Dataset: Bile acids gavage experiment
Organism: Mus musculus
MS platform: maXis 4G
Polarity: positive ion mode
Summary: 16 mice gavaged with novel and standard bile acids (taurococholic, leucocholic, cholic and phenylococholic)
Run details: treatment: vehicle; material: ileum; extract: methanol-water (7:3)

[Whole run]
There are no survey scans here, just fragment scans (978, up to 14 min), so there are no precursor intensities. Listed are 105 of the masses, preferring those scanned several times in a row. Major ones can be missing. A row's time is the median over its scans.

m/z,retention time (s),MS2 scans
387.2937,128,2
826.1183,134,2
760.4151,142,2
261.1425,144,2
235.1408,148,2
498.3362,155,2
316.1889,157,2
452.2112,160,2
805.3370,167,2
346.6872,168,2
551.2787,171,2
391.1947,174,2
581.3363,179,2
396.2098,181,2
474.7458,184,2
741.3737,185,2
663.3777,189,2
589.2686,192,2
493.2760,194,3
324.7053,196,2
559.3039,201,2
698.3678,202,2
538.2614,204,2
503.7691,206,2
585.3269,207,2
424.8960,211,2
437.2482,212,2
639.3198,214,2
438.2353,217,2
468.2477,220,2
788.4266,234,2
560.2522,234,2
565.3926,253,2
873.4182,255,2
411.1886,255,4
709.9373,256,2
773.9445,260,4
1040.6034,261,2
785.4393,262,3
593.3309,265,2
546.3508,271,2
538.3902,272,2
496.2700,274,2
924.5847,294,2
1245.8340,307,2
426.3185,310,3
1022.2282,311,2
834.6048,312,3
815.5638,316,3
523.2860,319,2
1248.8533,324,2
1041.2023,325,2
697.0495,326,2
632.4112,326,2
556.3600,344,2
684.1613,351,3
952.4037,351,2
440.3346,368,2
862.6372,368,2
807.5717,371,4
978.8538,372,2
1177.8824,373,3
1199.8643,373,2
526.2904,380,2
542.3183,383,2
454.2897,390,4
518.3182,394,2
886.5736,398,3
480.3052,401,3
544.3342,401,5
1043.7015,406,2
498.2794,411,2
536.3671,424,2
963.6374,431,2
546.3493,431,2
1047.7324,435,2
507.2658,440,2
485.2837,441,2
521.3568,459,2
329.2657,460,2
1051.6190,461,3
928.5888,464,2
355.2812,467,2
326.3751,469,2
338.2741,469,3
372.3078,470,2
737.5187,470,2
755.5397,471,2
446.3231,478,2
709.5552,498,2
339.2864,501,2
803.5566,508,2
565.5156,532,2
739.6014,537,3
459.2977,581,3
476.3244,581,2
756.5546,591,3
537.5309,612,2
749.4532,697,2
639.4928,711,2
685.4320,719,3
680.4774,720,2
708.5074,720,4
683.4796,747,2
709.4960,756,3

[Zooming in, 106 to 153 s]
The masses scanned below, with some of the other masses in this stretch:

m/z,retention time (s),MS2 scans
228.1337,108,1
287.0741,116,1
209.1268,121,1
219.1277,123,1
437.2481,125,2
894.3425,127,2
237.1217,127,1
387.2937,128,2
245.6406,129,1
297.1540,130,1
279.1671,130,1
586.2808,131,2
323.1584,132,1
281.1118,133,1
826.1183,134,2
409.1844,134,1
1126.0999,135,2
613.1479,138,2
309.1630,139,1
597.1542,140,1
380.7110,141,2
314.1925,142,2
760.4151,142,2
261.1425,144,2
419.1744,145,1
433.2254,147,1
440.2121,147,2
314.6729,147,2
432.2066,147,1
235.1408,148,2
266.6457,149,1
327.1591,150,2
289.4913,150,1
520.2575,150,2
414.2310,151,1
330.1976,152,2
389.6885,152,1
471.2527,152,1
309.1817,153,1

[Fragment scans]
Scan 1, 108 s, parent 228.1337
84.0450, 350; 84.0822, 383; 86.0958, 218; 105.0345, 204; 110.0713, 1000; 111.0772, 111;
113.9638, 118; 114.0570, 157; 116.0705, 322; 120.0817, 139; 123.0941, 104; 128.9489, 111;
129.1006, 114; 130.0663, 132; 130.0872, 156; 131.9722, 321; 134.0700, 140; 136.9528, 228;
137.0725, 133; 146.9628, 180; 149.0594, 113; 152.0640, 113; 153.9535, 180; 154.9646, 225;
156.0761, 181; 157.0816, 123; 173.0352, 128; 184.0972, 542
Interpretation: Mass differences fit C3H9NO2 to 137.0725. Low-mass fragments fit 156.0761 C6H10N3O2+, 130.0872 C6H12NO2+, 120.0817 C8H10N+, 116.0705 C5H10NO2+, 86.0958 C5H12N+, 84.0450 C4H6NO+. Often a marker: 86.0958 (leucine or isoleucine immonium), 84.0450 (glutamate or glutamine fragment); isomers are possible.

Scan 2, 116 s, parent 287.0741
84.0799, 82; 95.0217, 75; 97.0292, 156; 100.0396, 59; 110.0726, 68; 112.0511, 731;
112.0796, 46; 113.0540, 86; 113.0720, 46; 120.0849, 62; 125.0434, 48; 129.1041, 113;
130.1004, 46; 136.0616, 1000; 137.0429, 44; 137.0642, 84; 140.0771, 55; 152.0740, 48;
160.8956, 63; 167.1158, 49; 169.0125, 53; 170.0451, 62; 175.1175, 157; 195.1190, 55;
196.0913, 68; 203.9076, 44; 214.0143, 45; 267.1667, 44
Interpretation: Low-mass fragments fit 100.0396 C4H6NO2+, 97.0292 C5H5O2+, 84.0799 C5H10N+.

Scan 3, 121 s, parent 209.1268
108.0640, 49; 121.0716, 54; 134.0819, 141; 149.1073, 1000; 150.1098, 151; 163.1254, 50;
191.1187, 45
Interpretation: Best ion formula, uncertain: C11H17N2O2+. The call may need more than this one scan. (p = 0.80).
Annotated peaks:
  149.1073: C9H13N2+
  191.1187: C11H15N2O+

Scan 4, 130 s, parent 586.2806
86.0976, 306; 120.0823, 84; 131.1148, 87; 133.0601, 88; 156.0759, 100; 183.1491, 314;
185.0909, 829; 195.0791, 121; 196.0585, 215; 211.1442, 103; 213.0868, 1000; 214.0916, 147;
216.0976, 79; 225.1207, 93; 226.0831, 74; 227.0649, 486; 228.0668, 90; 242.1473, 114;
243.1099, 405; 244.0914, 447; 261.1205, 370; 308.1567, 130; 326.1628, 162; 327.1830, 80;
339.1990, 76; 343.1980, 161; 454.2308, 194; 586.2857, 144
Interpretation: Likely formula C24H39N7O10 ([M+H]+, ion C24H40N7O10+). (p = 0.96). Likely class: Polypeptides.
Structure candidates for C24H39N7O10 [M+H]+, most likely first:
  CC(C)CC(NC(=O)C1CCCN1C(=O)C(N)CC(=O)O)C(=O)NC(CCC(N)=O)C(=O)NC(CC(N)=O)C(=O)O (in silico), p=0.12
  something else, p=0.88
Annotated peaks:
  133.0601: C4H9N2O3+
  156.0759: C6H10N3O2+
  183.1491: C10H19N2O+
  185.0909: C6H11N5O2+•
  195.0791: C12H9N3+•
  211.1442: C11H19N2O2+
  213.0868: C9H13N2O4+
  216.0976: C8H14N3O4+
  242.1473: C6H20N5O5+
  308.1567: C10H22N5O6+
  326.1628: C19H22N2O3+•
  339.1990: C11H27N6O6+
  454.2308: C20H32N5O7+
  586.2857: precursor

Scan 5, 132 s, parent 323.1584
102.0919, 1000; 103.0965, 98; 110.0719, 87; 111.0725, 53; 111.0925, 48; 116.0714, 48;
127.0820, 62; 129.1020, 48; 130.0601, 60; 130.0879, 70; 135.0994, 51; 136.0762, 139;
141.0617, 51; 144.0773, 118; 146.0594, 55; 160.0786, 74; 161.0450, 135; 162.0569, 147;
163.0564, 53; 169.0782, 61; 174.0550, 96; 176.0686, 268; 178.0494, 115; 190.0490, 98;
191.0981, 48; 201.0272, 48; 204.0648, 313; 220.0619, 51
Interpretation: Best ion formula, uncertain: C16H23N2O5+. A better scan would help confirm this. (p = 0.72).
Annotated peaks:
  102.0919: C5H12NO+
  111.0925: C6H11N2+
  116.0714: C5H10NO2+
  129.1020: C6H13N2O+
  136.0762: C8H10NO+
  146.0594: C9H8NO+
  161.0450: C6H9O5+
  174.0550: C10H8NO2+
  178.0494: C9H8NO3+
  190.0490: C10H8NO3+
  204.0648: C11H10NO3+

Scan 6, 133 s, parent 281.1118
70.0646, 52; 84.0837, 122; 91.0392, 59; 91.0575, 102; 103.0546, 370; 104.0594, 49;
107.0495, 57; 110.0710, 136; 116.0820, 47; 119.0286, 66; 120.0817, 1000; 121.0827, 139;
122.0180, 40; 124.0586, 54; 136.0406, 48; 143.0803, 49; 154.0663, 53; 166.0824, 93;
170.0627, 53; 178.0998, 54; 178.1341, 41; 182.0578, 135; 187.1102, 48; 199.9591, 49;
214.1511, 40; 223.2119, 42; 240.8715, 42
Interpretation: Likely formula C13H16N2O5 ([M+H]+, ion C13H17N2O5+). (p = 0.95). Likely class: Carboxylic acids and derivatives.
Structure candidates for C13H16N2O5 [M+H]+, most likely first:
  H-phe-asp-oh, NC(Cc1ccccc1)C(=O)NC(CC(=O)O)C(=O)O, p=0.37
  Asp-Phe, NC(CC(=O)O)C(=O)NC(Cc1ccccc1)C(=O)O, p=0.12
  something else, p=0.51
Annotated peaks:
  70.0646: C4H8N+
  91.0392: C3H7O3+
  103.0546: C8H7+
  107.0495: C7H7O+
  120.0817: C8H10N+
  182.0578: C9H10O4+•

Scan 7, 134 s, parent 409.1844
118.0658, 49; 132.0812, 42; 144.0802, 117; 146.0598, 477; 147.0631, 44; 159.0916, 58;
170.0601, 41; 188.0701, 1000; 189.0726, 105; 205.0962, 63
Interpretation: The ion is C22H25N4O4+. (p = 0.99). Likely class: Indoles and derivatives.
Annotated peaks:
  118.0658: C8H8N+
  132.0812: C9H10N+
  144.0802: C10H10N+
  146.0598: C9H8NO+
  159.0916: C10H11N2+
  170.0601: C11H8NO+
  188.0701: C11H10NO2+
  205.0962: C11H13N2O2+

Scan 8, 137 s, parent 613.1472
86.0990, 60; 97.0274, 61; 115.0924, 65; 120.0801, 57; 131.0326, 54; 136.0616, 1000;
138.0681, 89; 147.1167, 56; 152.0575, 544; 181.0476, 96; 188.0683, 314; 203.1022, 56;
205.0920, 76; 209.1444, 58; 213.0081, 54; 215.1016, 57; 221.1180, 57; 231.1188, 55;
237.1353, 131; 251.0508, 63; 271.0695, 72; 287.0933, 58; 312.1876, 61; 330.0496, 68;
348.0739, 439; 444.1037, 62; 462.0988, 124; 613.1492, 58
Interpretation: Likely formula C20H25N10O11P ([M+H]+, ion C20H26N10O11P+). (p = 0.80). Likely class: Purine nucleotides.
Structure candidates for C20H25N10O11P [M+H]+, most likely first:
  Nc1nc2c(ncn2C2OC(COP(=O)(O)OC3C(CO)OC(n4cnc5c(N)ncnc54)C3O)C(O)C2O)c(=O)[nH]1, p=0.20
  Nc1nc2c(ncn2C2OC(CO)C(OP(=O)(O)OCC3OC(n4cnc5c(N)ncnc54)C(O)C3O)C2O)c(=O)[nH]1, p=0.17
  Nc1nc2c(ncn2C2OC(CO)C(O)C2OP(=O)(O)OCC2OC(n3cnc4c(N)ncnc43)C(O)C2O)c(=O)[nH]1, p=0.15
  Nc1ncc2ncn(C3OC(COP(=O)(O)OC4C(O)C(CO)OC4n4cnc5c(=O)[nH]c(N)nc54)C(O)C3O)c2n1, p=0.04
  NC1=NC(=O)C2N=CN(C3OC(CO)C(O)C3OP(=O)(O)OCC3OC(n4cnc5c(N)ncnc54)C(O)C3O)C2=N1, p=0.03
  something else, p=0.41
Annotated peaks:
  120.0801: C8H10N+
  136.0616: C5H6N5+
  147.1167: C11H15+
  613.1492: precursor

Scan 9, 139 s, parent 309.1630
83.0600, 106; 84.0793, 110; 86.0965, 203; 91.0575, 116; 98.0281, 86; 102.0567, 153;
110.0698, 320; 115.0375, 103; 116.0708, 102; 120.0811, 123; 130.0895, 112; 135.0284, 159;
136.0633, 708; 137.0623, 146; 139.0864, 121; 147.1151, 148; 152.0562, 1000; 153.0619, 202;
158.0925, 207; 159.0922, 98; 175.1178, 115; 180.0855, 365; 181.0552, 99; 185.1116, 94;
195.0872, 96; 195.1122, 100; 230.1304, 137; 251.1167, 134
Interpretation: Best ion formula, uncertain: C12H25N2O7+. The call may need more than this one scan. (p = 0.73).
Structure candidates for C12H24N2O7 [M+H]+, most likely first:
  fructosyl-lysine, NC(CCCCNCC(=O)C(O)C(O)C(O)CO)C(=O)O, p=0.41
  something else, p=0.59
Annotated peaks:
  83.0600: C4H7N2+
  86.0965: C5H12N+
  116.0708: C5H10NO2+
  120.0811: C8H10N+
  135.0284: C4H7O5+
  136.0633: C7H8N2O+•
  139.0864: C7H11N2O+
  152.0562: C4H10NO5+
  159.0922: C10H11N2+
  180.0855: C6H14NO5+
  195.0872: C7H15O6+
  195.1122: C10H15N2O2+

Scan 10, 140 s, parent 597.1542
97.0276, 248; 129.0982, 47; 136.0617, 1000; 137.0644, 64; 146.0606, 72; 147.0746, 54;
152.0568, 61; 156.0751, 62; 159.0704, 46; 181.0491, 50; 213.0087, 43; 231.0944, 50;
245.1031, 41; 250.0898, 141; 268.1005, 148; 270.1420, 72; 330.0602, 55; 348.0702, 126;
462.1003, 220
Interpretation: Likely formula C20H25N10O10P ([M+H]+, ion C20H26N10O10P+). (p = 0.92). Likely class: Purine nucleotides.
Structure candidates for C20H25N10O10P [M+H]+, most likely first:
  Nc1ncnc2c1ncn2C1OC(COP(=O)(O)OC2C(CO)OC(n3cnc4c(N)ncnc43)C2O)C(O)C1O, p=0.46
  Nc1ncnc2c1ncn2C1OC(COP(=O)(O)OC2C(O)C(CO)OC2n2cnc3c(N)ncnc32)C(O)C1O, p=0.18
  Nc1ncnc2c1ncn2C1OC(COP(=O)(O)OCC2OC(n3cnc4c(N)ncnc43)C(O)C2O)C(O)C1O, p=0.03
  Nc1ncnc2c1ncn2C1OC(CO)C(OP(=O)(O)OC2C(CO)OC(n3cnc4c(N)ncnc43)C2O)C1O, p=0.03
  something else, p=0.30
Annotated peaks:
  97.0276: C5H5O2+
  136.0617: C5H6N5+
  146.0606: C9H8NO+
  152.0568: C5H6N5O+

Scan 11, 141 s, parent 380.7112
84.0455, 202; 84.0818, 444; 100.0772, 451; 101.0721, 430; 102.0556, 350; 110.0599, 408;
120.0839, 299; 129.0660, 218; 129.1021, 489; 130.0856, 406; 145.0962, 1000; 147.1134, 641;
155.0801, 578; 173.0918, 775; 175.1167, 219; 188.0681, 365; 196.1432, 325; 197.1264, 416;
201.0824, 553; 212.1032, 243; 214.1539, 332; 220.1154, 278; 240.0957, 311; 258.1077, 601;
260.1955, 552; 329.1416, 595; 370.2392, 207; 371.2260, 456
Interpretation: Low-mass fragments fit 173.0918 C7H13N2O3+, 145.0962 C6H13N2O2+, 102.0556 C4H8NO2+.

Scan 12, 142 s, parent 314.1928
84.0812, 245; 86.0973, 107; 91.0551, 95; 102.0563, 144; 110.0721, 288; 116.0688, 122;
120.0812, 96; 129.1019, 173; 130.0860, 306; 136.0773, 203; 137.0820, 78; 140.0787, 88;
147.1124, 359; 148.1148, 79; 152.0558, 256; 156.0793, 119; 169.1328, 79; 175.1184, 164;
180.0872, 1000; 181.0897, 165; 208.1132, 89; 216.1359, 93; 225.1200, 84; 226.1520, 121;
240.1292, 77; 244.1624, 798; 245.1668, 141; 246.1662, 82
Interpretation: Low-mass fragments fit 147.1124 C6H15N2O2+, 120.0812 C8H10N+, 91.0551 C7H7+, 86.0973 C5H12N+, 84.0812 C5H10N+. Often a marker: 84.0812 (lysine or pipecolate immonium); isomers are possible.

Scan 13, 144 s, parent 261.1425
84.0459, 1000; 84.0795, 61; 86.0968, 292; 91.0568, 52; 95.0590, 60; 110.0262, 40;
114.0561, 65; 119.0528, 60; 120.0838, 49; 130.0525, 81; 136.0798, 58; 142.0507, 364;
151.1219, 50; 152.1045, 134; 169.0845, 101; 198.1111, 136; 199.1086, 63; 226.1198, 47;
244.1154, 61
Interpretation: Best ion formula, uncertain: C11H21N2O5+. A better scan would help confirm this.

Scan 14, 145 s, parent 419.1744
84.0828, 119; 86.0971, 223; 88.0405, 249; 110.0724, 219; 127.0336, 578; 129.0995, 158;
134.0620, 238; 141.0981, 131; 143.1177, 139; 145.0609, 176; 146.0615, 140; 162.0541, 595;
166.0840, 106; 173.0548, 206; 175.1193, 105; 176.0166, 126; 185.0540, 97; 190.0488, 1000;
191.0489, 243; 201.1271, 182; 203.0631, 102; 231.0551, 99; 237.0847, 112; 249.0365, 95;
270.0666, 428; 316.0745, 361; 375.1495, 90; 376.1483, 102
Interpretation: Low-mass fragments fit 173.0548 C6H9N2O4+, 86.0971 C5H12N+. Often a marker: 86.0971 (leucine or isoleucine immonium); isomers are possible.

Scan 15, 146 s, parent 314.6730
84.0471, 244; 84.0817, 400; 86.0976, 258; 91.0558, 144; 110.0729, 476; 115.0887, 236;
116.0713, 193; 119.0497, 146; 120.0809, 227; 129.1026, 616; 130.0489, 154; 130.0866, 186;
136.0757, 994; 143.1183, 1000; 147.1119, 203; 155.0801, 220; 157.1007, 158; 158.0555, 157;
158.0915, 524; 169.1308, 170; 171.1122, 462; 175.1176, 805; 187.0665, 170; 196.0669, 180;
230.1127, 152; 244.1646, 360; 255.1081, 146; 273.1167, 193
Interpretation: Low-mass fragments fit 84.0817 C5H10N+. Often a marker: 84.0817 (lysine or pipecolate immonium); isomers are possible.

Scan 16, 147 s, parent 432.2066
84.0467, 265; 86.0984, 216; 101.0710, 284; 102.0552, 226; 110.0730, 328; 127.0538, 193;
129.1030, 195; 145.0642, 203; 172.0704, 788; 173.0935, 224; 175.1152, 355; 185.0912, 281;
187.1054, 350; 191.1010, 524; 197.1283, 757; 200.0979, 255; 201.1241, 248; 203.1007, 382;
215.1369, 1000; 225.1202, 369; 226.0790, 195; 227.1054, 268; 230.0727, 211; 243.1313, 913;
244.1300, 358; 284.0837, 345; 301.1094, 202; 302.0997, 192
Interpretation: Low-mass fragments fit 129.1030 C6H13N2O+, 127.0538 C10H7+, 102.0552 C4H8NO2+, 101.0710 C4H9N2O+.

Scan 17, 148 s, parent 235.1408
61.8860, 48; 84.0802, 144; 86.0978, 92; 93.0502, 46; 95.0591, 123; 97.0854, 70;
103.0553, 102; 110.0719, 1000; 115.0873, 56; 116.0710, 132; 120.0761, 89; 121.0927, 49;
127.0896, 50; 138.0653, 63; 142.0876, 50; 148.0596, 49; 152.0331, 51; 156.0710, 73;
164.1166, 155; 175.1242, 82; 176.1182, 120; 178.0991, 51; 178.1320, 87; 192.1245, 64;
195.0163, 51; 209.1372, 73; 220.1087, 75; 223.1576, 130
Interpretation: Low-mass fragments fit 116.0710 C5H10NO2+, 115.0873 C5H11N2O+, 84.0802 C5H10N+.

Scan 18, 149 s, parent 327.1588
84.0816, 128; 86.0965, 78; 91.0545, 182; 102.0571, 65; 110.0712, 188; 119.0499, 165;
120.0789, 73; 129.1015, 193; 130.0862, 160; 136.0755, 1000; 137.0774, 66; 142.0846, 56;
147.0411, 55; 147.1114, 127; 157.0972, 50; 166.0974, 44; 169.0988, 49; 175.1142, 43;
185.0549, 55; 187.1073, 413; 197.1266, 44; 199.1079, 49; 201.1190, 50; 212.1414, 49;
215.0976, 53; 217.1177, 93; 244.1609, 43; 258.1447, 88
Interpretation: Low-mass fragments fit 91.0545 C7H7+, 86.0965 C5H12N+, 84.0816 C5H10N+. Often a marker: 91.0545 (benzyl or tropylium); isomers are possible.

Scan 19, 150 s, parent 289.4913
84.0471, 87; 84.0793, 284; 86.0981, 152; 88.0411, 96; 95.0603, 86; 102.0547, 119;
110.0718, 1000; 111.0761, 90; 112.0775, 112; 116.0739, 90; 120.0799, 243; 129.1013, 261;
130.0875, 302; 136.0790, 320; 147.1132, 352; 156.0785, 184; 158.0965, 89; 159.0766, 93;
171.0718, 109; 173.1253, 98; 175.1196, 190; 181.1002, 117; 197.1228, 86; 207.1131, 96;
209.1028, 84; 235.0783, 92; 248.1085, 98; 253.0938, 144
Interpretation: No annotation.

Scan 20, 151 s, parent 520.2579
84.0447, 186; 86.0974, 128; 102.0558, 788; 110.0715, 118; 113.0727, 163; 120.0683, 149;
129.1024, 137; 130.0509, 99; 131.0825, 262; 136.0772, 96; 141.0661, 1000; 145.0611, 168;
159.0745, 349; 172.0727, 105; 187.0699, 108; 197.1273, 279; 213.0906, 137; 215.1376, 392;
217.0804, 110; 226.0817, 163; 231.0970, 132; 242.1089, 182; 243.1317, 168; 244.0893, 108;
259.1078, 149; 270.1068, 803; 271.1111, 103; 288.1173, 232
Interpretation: Likely formula C21H37N5O10 ([M+H]+, ion C21H38N5O10+). (p = 0.80).
Annotated peaks:
  84.0447: C4H6NO+
  86.0974: C5H12N+
  102.0558: C4H8NO2+
  110.0715: C5H8N3+
  120.0683: C7H8N2+•
  129.1024: C6H13N2O+
  130.0509: C5H8NO3+
  141.0661: C6H9N2O2+
  145.0611: C5H9N2O3+
  187.0699: C5H9N5O3+•
  213.0906: C14H13O2+
  217.0804: C6H11N5O4+•
  226.0817: C9H12N3O4+
  231.0970: C9H15N2O5+
  242.1089: C5H16N5O6+
  243.1317: C9H17N5O3+•
  259.1078: C14H15N2O3+
  270.1068: C11H16N3O5+
  288.1173: C11H18N3O6+

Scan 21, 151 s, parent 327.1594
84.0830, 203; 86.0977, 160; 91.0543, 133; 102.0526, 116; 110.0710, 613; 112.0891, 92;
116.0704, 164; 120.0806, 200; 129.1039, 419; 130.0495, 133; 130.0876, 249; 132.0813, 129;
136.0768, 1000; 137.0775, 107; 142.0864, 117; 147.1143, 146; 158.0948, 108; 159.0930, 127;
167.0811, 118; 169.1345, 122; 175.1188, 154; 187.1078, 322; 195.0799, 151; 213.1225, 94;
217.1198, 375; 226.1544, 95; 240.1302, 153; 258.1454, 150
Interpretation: Low-mass fragments fit 169.1345 C9H17N2O+, 132.0813 C9H10N+, 120.0806 C8H10N+, 116.0704 C5H10NO2+, 110.0710 C5H8N3+, 91.0543 C7H7+. Often a marker: 120.0806 (phenylalanine immonium), 110.0710 (histidine immonium); isomers are possible.

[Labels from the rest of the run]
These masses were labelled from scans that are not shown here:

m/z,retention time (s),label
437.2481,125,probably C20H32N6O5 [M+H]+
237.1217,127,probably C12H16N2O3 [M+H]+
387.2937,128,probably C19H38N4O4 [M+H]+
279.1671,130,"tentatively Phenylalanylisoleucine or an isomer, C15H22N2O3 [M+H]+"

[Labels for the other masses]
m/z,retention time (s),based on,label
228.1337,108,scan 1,unassigned
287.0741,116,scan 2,unassigned
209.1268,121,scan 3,tentatively C11H17N2O2+
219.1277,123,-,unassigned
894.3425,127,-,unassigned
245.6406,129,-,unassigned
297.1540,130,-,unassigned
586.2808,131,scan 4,probably C24H39N7O10 [M+H]+
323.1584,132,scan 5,tentatively C16H23N2O5+
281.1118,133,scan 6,probably C13H16N2O5 [M+H]+
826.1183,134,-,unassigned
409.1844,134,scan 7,C22H25N4O4+
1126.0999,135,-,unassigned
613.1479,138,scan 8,probably C20H25N10O11P [M+H]+
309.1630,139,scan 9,tentatively C12H25N2O7+
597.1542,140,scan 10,probably C20H25N10O10P [M+H]+
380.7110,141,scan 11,unassigned
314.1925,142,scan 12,unassigned
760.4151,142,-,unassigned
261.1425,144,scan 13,tentatively C11H21N2O5+
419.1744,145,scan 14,unassigned
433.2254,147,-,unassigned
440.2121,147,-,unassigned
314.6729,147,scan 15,unassigned
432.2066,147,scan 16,unassigned
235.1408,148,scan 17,unassigned
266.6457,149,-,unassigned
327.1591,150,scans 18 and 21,unassigned
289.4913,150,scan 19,unassigned
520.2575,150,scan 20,probably C21H37N5O10 [M+H]+
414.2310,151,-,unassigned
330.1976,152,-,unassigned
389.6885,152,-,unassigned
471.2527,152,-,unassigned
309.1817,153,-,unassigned